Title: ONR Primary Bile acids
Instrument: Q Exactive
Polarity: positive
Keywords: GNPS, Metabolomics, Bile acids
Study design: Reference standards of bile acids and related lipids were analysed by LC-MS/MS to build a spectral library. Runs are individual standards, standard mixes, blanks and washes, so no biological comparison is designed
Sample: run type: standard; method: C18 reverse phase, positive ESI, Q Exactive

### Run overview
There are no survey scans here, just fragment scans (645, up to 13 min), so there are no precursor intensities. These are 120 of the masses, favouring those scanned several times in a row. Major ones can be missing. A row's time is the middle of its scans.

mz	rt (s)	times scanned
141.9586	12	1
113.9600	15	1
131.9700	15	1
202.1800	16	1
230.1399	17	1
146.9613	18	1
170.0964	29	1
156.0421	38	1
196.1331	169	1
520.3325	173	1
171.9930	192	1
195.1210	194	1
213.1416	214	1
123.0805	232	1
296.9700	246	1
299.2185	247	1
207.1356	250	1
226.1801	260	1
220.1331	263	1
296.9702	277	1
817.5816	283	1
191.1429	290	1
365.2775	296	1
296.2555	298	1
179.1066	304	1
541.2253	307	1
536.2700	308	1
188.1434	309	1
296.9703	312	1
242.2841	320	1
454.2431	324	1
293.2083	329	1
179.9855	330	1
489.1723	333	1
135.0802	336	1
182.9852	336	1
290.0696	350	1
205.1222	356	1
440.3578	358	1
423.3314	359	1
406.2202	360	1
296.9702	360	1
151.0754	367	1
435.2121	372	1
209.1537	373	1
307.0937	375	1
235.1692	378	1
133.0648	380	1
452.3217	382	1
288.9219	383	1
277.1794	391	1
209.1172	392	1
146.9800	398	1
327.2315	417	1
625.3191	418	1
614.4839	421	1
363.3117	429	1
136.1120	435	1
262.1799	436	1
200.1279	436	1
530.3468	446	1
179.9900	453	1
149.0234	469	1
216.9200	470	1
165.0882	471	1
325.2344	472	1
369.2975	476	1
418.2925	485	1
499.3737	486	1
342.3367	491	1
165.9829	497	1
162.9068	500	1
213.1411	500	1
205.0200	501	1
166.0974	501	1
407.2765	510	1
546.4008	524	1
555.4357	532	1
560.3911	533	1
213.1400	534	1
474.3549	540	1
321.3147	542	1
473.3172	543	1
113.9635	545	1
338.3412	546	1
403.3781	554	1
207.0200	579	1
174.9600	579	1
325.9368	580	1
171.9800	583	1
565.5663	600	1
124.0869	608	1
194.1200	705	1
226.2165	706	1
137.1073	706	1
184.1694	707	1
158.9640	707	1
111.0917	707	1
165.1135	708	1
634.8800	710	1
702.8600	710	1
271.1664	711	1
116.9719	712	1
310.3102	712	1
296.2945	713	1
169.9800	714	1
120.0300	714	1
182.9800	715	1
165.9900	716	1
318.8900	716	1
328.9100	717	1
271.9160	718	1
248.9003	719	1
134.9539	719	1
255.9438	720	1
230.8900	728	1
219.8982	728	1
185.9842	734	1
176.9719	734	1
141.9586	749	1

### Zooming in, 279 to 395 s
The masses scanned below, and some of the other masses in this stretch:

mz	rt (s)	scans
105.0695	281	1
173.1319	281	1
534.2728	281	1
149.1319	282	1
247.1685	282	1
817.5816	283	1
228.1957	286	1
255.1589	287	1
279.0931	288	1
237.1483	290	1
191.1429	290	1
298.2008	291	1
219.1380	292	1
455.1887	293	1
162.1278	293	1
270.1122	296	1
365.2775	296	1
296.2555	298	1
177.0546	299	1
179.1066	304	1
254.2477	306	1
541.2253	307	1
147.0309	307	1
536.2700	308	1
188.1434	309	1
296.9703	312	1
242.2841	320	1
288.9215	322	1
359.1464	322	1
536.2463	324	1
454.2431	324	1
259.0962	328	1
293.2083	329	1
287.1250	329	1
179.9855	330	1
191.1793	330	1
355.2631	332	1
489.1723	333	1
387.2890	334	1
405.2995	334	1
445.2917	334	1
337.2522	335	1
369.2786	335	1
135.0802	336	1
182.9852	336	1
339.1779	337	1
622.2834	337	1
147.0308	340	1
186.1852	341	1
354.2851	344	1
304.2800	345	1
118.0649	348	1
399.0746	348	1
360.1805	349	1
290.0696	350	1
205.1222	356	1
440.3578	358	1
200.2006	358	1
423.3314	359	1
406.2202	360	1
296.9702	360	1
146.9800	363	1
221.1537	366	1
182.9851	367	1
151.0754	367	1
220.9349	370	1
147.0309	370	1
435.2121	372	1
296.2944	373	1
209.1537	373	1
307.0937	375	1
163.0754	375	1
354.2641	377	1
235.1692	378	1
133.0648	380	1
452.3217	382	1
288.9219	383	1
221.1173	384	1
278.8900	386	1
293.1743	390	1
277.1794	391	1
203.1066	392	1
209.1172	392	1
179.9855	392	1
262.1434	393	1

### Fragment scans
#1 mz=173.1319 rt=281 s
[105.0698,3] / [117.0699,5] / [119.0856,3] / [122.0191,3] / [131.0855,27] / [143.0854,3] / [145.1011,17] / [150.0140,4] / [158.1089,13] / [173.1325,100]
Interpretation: The ion is C13H17+. Confidence 1.00.
Peak formulas, by exact mass:
- m/z 105.0698 C8H9+ loss of C5H8
- m/z 117.0699 C9H9+ loss of C4H8
- m/z 119.0856 C9H11+ loss of C4H6
- m/z 131.0855 C10H11+ loss of C3H6
- m/z 143.0854 C11H11+ loss of C2H6
- m/z 145.1011 C11H13+ loss of C2H4
- m/z 158.1089 C12H14+•
- m/z 173.1325 C13H17+ precursor
Possible structures (probability):
- 0.05 4,6,7-trimethyl-1,2,3,4-tetrahydronaphthalen-1-ol, Cc1cc2c(cc1C)C(O)CCC2C as [M+H-H2O]+
- 0.04 2,2,4,7-tetramethyl-1,3-dihydroinden-1-ol, Cc1ccc(C)c2c1CC(C)(C)C2O as [M+H-H2O]+
- 0.03 1,1,6-Trimethyl-1,2-dihydronaphthalene, Cc1ccc2c(c1)C=CCC2(C)C as [M+H]+
- 0.88 something else

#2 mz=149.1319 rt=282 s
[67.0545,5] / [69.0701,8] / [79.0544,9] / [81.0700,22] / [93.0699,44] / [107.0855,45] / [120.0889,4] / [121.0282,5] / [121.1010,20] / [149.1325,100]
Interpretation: The ion is C11H17+. Confidence 1.00.
Peak formulas, by exact mass:
- m/z 67.0545 C5H7+ loss of C6H10
- m/z 69.0701 C5H9+ loss of C6H8
- m/z 79.0544 C6H7+ loss of C5H10
- m/z 81.0700 C6H9+ loss of C5H8
- m/z 93.0699 C7H9+ loss of C4H8
- m/z 107.0855 C8H11+ loss of C3H6
- m/z 121.1010 C9H13+ loss of C2H4
- m/z 149.1325 C11H17+ precursor

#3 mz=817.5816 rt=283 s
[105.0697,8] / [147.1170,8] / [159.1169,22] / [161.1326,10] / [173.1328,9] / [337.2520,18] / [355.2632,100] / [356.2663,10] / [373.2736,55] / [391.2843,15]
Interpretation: The ion is C48H81O10+. Confidence 1.00. Class: Steroids and steroid derivatives.
Peak formulas, by exact mass:
- m/z 105.0697 C8H9+
- m/z 147.1170 C11H15+
- m/z 159.1169 C12H15+
- m/z 161.1326 C12H17+
- m/z 173.1328 C13H17+
- m/z 337.2520 C24H33O+
- m/z 355.2632 C24H35O2+
- m/z 373.2736 C24H37O3+
- m/z 391.2843 C24H39O4+

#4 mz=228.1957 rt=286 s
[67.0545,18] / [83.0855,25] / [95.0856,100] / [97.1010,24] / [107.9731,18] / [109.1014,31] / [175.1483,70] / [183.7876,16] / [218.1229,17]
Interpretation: The ion is C13H26NO2+. Confidence 1.00.
Peak formulas, by exact mass:
- m/z 67.0545 C5H7+
- m/z 83.0855 C6H11+
- m/z 95.0856 C7H11+
- m/z 97.1010 C7H13+
- m/z 109.1014 C8H13+
- m/z 175.1483 C13H19+ loss of 2 H2O + NH3

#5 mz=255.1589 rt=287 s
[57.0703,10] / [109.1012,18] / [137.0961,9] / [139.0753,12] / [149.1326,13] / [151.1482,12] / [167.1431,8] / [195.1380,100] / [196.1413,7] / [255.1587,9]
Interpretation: The ion is C14H23O4+. Confidence 0.99.
Peak formulas, by exact mass:
- m/z 57.0703 C4H9+
- m/z 109.1012 C8H13+
- m/z 137.0961 C9H13O+
- m/z 139.0753 C8H11O2+
- m/z 149.1326 C11H17+
- m/z 151.1482 C11H19+
- m/z 167.1431 C11H19O+ loss of C3H4O3
- m/z 195.1380 C12H19O2+ loss of C2H4O2
- m/z 255.1587 C14H23O4+ precursor

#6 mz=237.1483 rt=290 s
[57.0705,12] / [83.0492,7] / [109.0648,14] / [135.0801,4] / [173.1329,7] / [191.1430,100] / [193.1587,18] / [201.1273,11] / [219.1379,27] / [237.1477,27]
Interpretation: C14H21O3+; most likely C14H20O3 as [M+H]+. No structure assigned. Confidence 0.97.
Peak formulas, by exact mass:
- m/z 57.0705 C4H9+
- m/z 83.0492 C5H7O+
- m/z 109.0648 C7H9O+
- m/z 173.1329 C13H17+ loss of CH2O2 + H2O
- m/z 191.1430 C13H19O+ loss of CH2O2
- m/z 193.1587 C13H21O+ loss of CO2
- m/z 201.1273 C14H17O+ loss of 2 H2O
- m/z 219.1379 C14H19O2+ loss of H2O
- m/z 237.1477 C14H21O3+ precursor

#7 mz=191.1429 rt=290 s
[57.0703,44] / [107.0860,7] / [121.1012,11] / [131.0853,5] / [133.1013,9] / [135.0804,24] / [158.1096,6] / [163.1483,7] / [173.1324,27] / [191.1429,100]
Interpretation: The ion is C13H19O+. Confidence 1.00.
Peak formulas, by exact mass:
- m/z 57.0703 C4H9+
- m/z 107.0860 C8H11+ loss of C5H8O
- m/z 121.1012 C9H13+ loss of C4H6O
- m/z 131.0853 C10H11+ loss of C3H8O
- m/z 133.1013 C10H13+ loss of C3H6O
- m/z 135.0804 C9H11O+ loss of C4H8
- m/z 158.1096 C12H14+•
- m/z 163.1483 C12H19+ loss of CO
- m/z 173.1324 C13H17+ loss of H2O
- m/z 191.1429 C13H19O+ precursor

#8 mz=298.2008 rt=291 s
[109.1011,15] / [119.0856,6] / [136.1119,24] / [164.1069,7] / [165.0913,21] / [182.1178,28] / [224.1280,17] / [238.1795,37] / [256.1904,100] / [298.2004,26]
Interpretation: Tentative composition C16H28NO4+. Confidence 0.81.
Peak formulas, by exact mass:
- m/z 109.1011 C8H13+
- m/z 119.0856 C9H11+
- m/z 136.1119 C9H14N+
- m/z 164.1069 C10H14NO+
- m/z 165.0913 C10H13O2+
- m/z 182.1178 C10H16NO2+
- m/z 224.1280 C12H18NO3+ loss of C4H10O
- m/z 238.1795 C14H24NO2+ loss of C2H4O2
- m/z 256.1904 C14H26NO3+ loss of C2H2O
- m/z 298.2004 C16H28NO4+ precursor

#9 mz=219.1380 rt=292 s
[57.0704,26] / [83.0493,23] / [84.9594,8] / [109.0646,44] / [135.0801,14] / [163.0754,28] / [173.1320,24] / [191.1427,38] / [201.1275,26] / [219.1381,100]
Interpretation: Comes out with scan 6, and the two masses fit one molecule, C14H20O3, as [M+H]+ there and [M+H-H2O]+ here. So this ion is probably C14H19O2+.
Peak formulas, by exact mass:
- m/z 57.0704 C4H9+
- m/z 83.0493 C5H7O+
- m/z 109.0646 C7H9O+
- m/z 135.0801 C9H11O+ loss of C5H8O
- m/z 163.0754 C10H11O2+ loss of C4H8
- m/z 173.1320 C13H17+ loss of CH2O2
- m/z 191.1427 C13H19O+ loss of CO
- m/z 201.1275 C14H17O+ loss of H2O
- m/z 219.1381 C14H19O2+ precursor

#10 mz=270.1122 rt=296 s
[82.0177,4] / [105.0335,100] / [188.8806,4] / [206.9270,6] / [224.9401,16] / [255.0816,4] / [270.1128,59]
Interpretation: The ion is C16H16NO3+. Confidence 0.97.
Peak formulas, by exact mass:
- m/z 105.0335 C7H5O+
- m/z 270.1128 C16H16NO3+ precursor

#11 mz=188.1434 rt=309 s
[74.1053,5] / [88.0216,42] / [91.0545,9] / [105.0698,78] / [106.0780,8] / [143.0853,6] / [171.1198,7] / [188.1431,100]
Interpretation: The ion is C13H18N+. Confidence 0.99. Class: Benzene and substituted derivatives.
Peak formulas, by exact mass:
- m/z 91.0545 C7H7+ loss of C6H11N
- m/z 105.0698 C8H9+ loss of C5H9N
- m/z 106.0780 C8H10+•
- m/z 143.0853 C11H11+ loss of C2H7N
- m/z 188.1431 C13H18N+ precursor

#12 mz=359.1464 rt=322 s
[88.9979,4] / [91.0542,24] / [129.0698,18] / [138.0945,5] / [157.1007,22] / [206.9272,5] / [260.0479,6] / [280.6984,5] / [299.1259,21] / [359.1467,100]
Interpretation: C18H24NaO6+; most likely C18H24O6 as [M+Na]+. No structure assigned. Confidence 0.95.
Peak formulas, by exact mass:
- m/z 91.0542 C7H7+
- m/z 129.0698 C10H9+
- m/z 157.1007 C12H13+
- m/z 299.1259 C16H20NaO4+ loss of C2H4O2
- m/z 359.1467 C18H24NaO6+ precursor
Possible structures for C18H24O6 [M+Na]+ (probability):
- 0.07 CC(=O)OCC(CCc1ccccc1)(COC(C)=O)COC(C)=O (in silico)
- 0.05 [(3R,4S,6R)-4,6-diacetyloxy-6-phenylhexan-3-yl] acetate, CCC(OC(C)=O)C(CC(OC(C)=O)c1ccccc1)OC(C)=O
- 0.04 CC(=O)OC(C)c1cc(C(C)OC(C)=O)cc(C(C)OC(C)=O)c1
- 0.84 something else

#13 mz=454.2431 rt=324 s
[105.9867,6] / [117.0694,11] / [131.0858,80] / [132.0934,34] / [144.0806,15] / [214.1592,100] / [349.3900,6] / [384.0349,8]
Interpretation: Candidate ion formulas, none certain: C23H36NO8+, score 0.81. Under C23H36NO8+: assigned product ions: 214.1592 C15H20N+, 131.0858 C10H11+, 117.0694 C9H9+.

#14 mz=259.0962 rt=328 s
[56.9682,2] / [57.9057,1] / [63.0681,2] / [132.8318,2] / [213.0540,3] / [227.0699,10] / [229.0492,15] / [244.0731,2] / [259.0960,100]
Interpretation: The ion is C15H15O4+. Confidence 1.00.
Peak formulas, by exact mass:
- m/z 213.0540 C13H9O3+ loss of C2H6O
- m/z 227.0699 C14H11O3+ loss of CH4O
- m/z 229.0492 C13H9O4+ loss of C2H6
- m/z 244.0731 C14H12O4+•
- m/z 259.0960 C15H15O4+ precursor

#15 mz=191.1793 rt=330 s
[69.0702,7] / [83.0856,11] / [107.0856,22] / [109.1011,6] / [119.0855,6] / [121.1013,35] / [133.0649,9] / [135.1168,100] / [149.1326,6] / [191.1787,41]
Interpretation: The ion is C14H23+. Confidence 1.00.
Peak formulas, by exact mass:
- m/z 69.0702 C5H9+
- m/z 83.0856 C6H11+
- m/z 107.0856 C8H11+ loss of C6H12
- m/z 109.1011 C8H13+ loss of C6H10
- m/z 119.0855 C9H11+ loss of C5H12
- m/z 121.1013 C9H13+ loss of C5H10
- m/z 135.1168 C10H15+ loss of C4H8
- m/z 149.1326 C11H17+ loss of C3H6
- m/z 191.1787 C14H23+ precursor

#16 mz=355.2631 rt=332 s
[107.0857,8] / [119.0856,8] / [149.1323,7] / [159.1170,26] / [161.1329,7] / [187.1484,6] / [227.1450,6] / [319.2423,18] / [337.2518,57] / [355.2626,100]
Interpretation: The ion is C24H35O2+. Confidence 0.96. Class: Steroids and steroid derivatives.
Peak formulas, by exact mass:
- m/z 107.0857 C8H11+
- m/z 119.0856 C9H11+
- m/z 149.1323 C11H17+
- m/z 159.1170 C12H15+
- m/z 161.1329 C12H17+
- m/z 187.1484 C14H19+
- m/z 319.2423 C24H31+ loss of 2 H2O
- m/z 337.2518 C24H33O+ loss of H2O
- m/z 355.2626 C24H35O2+ precursor

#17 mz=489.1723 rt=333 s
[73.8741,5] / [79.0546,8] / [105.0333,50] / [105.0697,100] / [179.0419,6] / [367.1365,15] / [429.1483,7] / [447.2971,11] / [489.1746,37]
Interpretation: Small ions: 105.0697 C8H9+, 79.0546 C6H7+.

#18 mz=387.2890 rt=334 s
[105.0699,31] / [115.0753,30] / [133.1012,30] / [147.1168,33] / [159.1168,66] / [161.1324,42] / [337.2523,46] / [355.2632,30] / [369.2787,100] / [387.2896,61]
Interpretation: The ion is C25H39O3+. Confidence 1.00. Class: Steroids and steroid derivatives.
Peak formulas, by exact mass:
- m/z 105.0699 C8H9+
- m/z 115.0753 C6H11O2+
- m/z 133.1012 C10H13+
- m/z 147.1168 C11H15+
- m/z 159.1168 C12H15+
- m/z 161.1324 C12H17+
- m/z 337.2523 C24H33O+
- m/z 355.2632 C24H35O2+ loss of CH4O
- m/z 369.2787 C25H37O2+ loss of H2O
- m/z 387.2896 C25H39O3+ precursor

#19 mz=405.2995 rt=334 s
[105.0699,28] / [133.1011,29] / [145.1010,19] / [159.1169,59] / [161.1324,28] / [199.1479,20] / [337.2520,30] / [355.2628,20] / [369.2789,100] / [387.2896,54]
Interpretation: The ion is C25H41O4+. Confidence 1.00. Class: Steroids and steroid derivatives.
Peak formulas, by exact mass:
- m/z 105.0699 C8H9+
- m/z 133.1011 C10H13+
- m/z 145.1010 C11H13+
- m/z 159.1169 C12H15+
- m/z 161.1324 C12H17+
- m/z 199.1479 C15H19+
- m/z 337.2520 C24H33O+
- m/z 355.2628 C24H35O2+
- m/z 369.2789 C25H37O2+ loss of 2 H2O
- m/z 387.2896 C25H39O3+ loss of H2O

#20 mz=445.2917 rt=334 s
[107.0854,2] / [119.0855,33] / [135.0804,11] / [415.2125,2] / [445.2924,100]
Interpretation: Tentatively Cholic Acid, Methyl Ester, COC(=O)CCC(C)C1CCC2C3C(O)CC4CC(O)CCC4(C)C3CC(O)C12C or a related isomer (C25H42O5, [M+Na]+). Another ion of the same compound would help confirm this. Confidence 0.53.
Peak formulas, by exact mass:
- m/z 107.0854 C8H11+
- m/z 119.0855 C9H11+
- m/z 135.0804 C9H11O+
- m/z 445.2924 C25H42NaO5+ precursor

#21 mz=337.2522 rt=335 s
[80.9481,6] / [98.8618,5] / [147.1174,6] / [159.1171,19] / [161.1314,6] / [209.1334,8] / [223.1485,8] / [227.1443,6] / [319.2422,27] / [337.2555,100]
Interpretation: Candidate ion formulas, none certain: C24H33O+, score 0.96. Under C24H33O+: assigned ions: 319.2422 C24H31+, 223.1485 C17H19+, 209.1334 C16H17+, 159.1171 C12H15+, 147.1174 C11H15+. Neutral losses: H2O to 319.2422.

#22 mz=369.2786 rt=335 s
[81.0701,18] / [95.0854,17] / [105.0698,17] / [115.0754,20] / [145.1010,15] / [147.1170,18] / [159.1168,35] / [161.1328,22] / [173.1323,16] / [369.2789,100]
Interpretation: The ion is C25H37O2+. Confidence 1.00. Class: Steroids and steroid derivatives.
Peak formulas, by exact mass:
- m/z 81.0701 C6H9+
- m/z 95.0854 C7H11+
- m/z 105.0698 C8H9+
- m/z 115.0754 C6H11O2+
- m/z 145.1010 C11H13+
- m/z 147.1170 C11H15+
- m/z 159.1168 C12H15+
- m/z 161.1328 C12H17+
- m/z 173.1323 C13H17+
- m/z 369.2789 C25H37O2+ precursor

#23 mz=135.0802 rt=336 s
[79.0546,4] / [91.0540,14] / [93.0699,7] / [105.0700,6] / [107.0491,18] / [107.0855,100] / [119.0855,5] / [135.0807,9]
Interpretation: The ion is C9H11O+. Confidence 1.00. Class: Benzene and substituted derivatives.
Peak formulas, by exact mass:
- m/z 91.0540 C7H7+ loss of C2H4O
- m/z 93.0699 C7H9+ loss of C2H2O
- m/z 105.0700 C8H9+ loss of CH2O
- m/z 107.0491 C7H7O+ loss of C2H4
- m/z 107.0855 C8H11+ loss of CO
- m/z 135.0807 C9H11O+ precursor

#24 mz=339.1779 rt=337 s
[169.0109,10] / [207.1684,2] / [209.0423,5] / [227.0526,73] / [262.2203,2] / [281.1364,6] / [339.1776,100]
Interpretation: C16H28NaO6+; most likely C16H28O6 as [M+Na]+. No structure assigned. Confidence 0.93.
Peak formulas, by exact mass:
- m/z 169.0109 C5H6NaO5+
- m/z 209.0423 C8H10NaO5+
- m/z 227.0526 C8H12NaO6+
- m/z 281.1364 C13H22NaO5+ loss of C3H6O
- m/z 339.1776 C16H28NaO6+ precursor

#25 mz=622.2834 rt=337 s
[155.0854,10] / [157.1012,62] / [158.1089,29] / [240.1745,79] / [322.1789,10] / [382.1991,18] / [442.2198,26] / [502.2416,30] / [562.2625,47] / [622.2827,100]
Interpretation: Candidate ion formulas, none certain: C24H49NO15P+, score 0.21. Neutral losses: C2H4O2 to 562.2625, C6H12O6 to 442.2198. Small ions: 157.1012 C12H13+, 155.0854 C12H11+.

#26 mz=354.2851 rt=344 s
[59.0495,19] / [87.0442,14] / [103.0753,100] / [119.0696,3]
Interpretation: C17H40NO6+; most likely C17H36O6 as [M+NH4]+. No structure assigned. Confidence 0.94. Class: Organooxygen compounds.
Peak formulas, by exact mass:
- m/z 59.0495 C3H7O+
- m/z 87.0442 C4H7O2+
- m/z 103.0753 C5H11O2+
Possible structures for C17H36O6 [M+NH4]+ (probability):
- 0.42 CCCCOCCOCCOCOCCOCCOCCCC
- 0.58 something else

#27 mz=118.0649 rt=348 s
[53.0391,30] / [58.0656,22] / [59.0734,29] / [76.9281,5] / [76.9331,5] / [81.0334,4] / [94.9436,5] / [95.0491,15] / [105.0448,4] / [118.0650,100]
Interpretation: The ion is C8H8N+.

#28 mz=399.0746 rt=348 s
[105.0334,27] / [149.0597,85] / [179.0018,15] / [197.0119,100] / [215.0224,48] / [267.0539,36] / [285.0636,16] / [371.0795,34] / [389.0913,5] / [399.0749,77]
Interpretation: Candidate ion formulas, none certain: C17H19O9S+, score 0.61. The first would be C17H18O9S as [M+H]+. Under C17H19O9S+: fragment formulas: 371.0795 C16H19O8S+, 267.0539 C9H15O7S+, 215.0224 C5H11O7S+, 197.0119 C5H9O6S+, 179.0018 C5H7O5S+, 149.0597 C9H9O2+, 105.0334 C7H5O+. Neutral losses: CO to 371.0795.

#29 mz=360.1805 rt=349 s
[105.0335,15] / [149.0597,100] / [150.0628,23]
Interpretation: Tentative composition C20H26NO5+. Confidence 0.53.
Peak formulas, by exact mass:
- m/z 105.0335 C7H5O+
- m/z 149.0597 C9H9O2+

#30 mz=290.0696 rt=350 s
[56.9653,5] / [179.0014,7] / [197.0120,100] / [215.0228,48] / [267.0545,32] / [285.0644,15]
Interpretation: Reads as calcium adduct ion (CaC13H16NO4+). Confidence 0.84.

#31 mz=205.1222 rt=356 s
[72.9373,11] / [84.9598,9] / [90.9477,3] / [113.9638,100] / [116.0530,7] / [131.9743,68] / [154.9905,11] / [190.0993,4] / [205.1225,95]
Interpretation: Likely inorganic or metal-containing ion. Confidence 0.80.

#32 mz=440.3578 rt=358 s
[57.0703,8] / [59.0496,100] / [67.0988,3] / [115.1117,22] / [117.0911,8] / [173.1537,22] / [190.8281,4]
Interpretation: C22H50NO7+; most likely C22H46O7 as [M+NH4]+. No structure assigned. Confidence 0.99.
Peak formulas, by exact mass:
- m/z 57.0703 C4H9+
- m/z 59.0496 C3H7O+
- m/z 115.1117 C7H15O+
- m/z 117.0911 C6H13O2+
- m/z 173.1537 C10H21O2+
Possible structures for C22H46O7 [M+NH4]+ (probability):
- 0.44 CCCCOCC(C)OCC(C)OCC(C)OCC(C)OCC(C)OCC(C)O
- 0.14 CCCCOC(C)COC(C)COC(C)COC(C)COC(C)COC(C)CO
- 0.05 CC(C)COC(C)COC(C)COC(C)COC(C)COC(C)COC(C)CO
- 0.37 something else

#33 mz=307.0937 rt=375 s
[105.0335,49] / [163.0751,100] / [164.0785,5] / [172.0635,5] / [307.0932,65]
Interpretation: C17H16NaO4+; most likely C17H16O4 as [M+Na]+. No structure assigned. Confidence 0.84.
Peak formulas, by exact mass:
- m/z 105.0335 C7H5O+
- m/z 163.0751 C10H11O2+
- m/z 307.0932 C17H16NaO4+ precursor

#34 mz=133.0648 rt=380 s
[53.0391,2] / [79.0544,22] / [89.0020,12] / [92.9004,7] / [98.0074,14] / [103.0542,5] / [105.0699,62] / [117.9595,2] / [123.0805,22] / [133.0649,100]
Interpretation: Tentative composition C9H9O+. This spectrum alone may not be enough to confirm it. Confidence 0.80.
Peak formulas, by exact mass:
- m/z 79.0544 C6H7+ loss of C3H2O
- m/z 103.0542 C8H7+ loss of CH2O
- m/z 105.0699 C8H9+ loss of CO
- m/z 133.0649 C9H9O+ precursor
Possible structures for C9H10O2 [M+H-H2O]+ (probability):
- 0.32 3,5-dimethylbenzoic acid, Cc1cc(C)cc(C(=O)O)c1
- 0.04 3,4-Dimethylbenzoic acid, Cc1ccc(C(=O)O)cc1C
- 0.64 something else

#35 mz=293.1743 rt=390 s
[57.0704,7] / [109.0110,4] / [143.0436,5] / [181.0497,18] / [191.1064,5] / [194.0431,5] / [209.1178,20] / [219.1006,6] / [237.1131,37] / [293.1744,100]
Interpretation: Tentative composition C17H25O4+. This spectrum alone may not be enough to confirm it. Confidence 0.72.
Peak formulas, by exact mass:
- m/z 57.0704 C4H9+
- m/z 181.0497 C9H9O4+
- m/z 191.1064 C12H15O2+
- m/z 209.1178 C12H17O3+ loss of C5H8O
- m/z 219.1006 C13H15O3+ loss of C4H10O
- m/z 237.1131 C13H17O4+ loss of C4H8
- m/z 293.1744 C17H25O4+ precursor

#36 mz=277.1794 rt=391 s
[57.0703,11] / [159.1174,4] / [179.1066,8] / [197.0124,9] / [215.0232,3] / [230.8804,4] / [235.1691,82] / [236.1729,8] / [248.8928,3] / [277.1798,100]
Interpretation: C17H25O3+; most likely C17H24O3 as [M+H]+. No structure assigned. Confidence 0.83.
Peak formulas, by exact mass:
- m/z 57.0703 C4H9+
- m/z 159.1174 C12H15+
- m/z 179.1066 C11H15O2+ loss of C6H10O
- m/z 235.1691 C15H23O2+ loss of C2H2O
- m/z 277.1798 C17H25O3+ precursor
Possible structures for C17H24O3 [M+H]+ (probability):
- 0.10 (2,6-ditert-butyl-4-formylphenyl) acetate, CC(=O)Oc1c(C(C)(C)C)cc(C=O)cc1C(C)(C)C
- 0.04 (3,6-ditert-butyl-2-formylphenyl) acetate, CC(=O)Oc1c(C(C)(C)C)ccc(C(C)(C)C)c1C=O
- 0.04 C=C1C(C2C(CCC(C)=O)C2(C)C)=CCC1OC(C)=O
- 0.82 something else

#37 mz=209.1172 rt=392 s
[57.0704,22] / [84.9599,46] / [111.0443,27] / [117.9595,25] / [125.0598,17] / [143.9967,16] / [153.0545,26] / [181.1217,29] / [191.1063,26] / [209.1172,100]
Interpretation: The ion is C12H17O3+. Confidence 0.94.
Peak formulas, by exact mass:
- m/z 57.0704 C4H9+
- m/z 111.0443 C6H7O2+ loss of C6H10O
- m/z 125.0598 C7H9O2+ loss of C5H8O
- m/z 153.0545 C8H9O3+ loss of C4H8
- m/z 181.1217 C11H17O2+ loss of CO
- m/z 191.1063 C12H15O2+ loss of H2O
- m/z 209.1172 C12H17O3+ precursor

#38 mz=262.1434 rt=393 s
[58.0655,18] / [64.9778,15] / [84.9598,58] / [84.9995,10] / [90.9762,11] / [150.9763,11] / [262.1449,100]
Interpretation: Tentative composition C15H20NO3+. Another ion of the same compound would help confirm this.

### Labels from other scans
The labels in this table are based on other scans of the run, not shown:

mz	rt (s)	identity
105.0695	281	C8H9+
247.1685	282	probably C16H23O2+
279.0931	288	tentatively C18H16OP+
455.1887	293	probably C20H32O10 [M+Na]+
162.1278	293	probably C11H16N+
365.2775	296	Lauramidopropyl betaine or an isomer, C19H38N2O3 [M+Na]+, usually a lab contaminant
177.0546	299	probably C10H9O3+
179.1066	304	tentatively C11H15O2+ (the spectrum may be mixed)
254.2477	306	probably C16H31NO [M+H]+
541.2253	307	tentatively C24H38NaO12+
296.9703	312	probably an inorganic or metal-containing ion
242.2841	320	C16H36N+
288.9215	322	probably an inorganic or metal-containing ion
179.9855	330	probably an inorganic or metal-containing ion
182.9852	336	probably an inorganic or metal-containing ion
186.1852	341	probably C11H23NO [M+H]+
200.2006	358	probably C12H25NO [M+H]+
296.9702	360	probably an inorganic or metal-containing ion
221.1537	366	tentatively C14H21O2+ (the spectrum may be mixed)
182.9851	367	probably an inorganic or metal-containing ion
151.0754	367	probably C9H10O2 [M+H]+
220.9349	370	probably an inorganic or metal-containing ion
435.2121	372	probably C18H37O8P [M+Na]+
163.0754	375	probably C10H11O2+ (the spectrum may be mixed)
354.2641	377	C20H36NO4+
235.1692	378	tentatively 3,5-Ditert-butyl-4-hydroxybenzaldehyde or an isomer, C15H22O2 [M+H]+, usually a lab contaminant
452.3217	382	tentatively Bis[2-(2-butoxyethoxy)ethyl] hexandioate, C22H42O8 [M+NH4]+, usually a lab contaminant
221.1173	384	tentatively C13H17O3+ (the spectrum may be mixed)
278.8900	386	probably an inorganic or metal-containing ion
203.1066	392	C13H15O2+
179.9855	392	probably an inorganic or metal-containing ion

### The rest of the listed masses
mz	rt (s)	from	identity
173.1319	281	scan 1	C13H17+
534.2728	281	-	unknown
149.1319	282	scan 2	C11H17+
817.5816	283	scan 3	C48H81O10+
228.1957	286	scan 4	C13H26NO2+
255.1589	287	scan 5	C14H23O4+
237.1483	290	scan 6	probably C14H20O3 [M+H]+
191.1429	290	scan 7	C13H19O+
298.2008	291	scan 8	tentatively C16H28NO4+
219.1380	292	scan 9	C14H19O2+
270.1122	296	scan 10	C16H16NO3+
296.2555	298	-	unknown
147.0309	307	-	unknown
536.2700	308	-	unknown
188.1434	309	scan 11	C13H18N+
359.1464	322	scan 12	probably C18H24O6 [M+Na]+
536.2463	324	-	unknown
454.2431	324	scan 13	unknown
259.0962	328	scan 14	C15H15O4+
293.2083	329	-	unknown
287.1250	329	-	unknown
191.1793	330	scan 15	C14H23+
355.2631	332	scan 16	C24H35O2+
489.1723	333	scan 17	unknown
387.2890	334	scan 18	C25H39O3+
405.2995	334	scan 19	C25H41O4+
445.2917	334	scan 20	tentatively Cholic Acid, Methyl Ester or an isomer, C25H42O5 [M+Na]+
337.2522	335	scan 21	unknown
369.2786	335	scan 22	C25H37O2+
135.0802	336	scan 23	C9H11O+
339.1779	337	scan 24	probably C16H28O6 [M+Na]+
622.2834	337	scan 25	unknown
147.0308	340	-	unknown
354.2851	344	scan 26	probably C17H36O6 [M+NH4]+
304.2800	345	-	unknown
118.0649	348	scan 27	probably C8H8N+
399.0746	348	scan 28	unknown
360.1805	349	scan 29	tentatively C20H26NO5+
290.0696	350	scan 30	probably a calcium adduct ion
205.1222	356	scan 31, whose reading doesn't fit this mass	unknown
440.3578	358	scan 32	probably C22H46O7 [M+NH4]+
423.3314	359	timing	probably [M+H]+ of the molecule that gives 440.3578 (C22H46O7)
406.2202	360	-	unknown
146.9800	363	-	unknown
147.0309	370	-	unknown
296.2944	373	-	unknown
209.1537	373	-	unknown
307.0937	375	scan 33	probably C17H16O4 [M+Na]+
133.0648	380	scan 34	tentatively C9H9O+
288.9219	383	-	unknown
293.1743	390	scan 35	tentatively C17H25O4+
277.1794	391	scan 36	probably C17H24O3 [M+H]+
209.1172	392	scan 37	C12H17O3+
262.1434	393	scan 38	tentatively C15H20NO3+

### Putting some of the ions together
- At 358 s, 2 masses probably come from one molecule, C22H46O7: 440.3578 [M+NH4]+ and 423.3314 [M+H]+.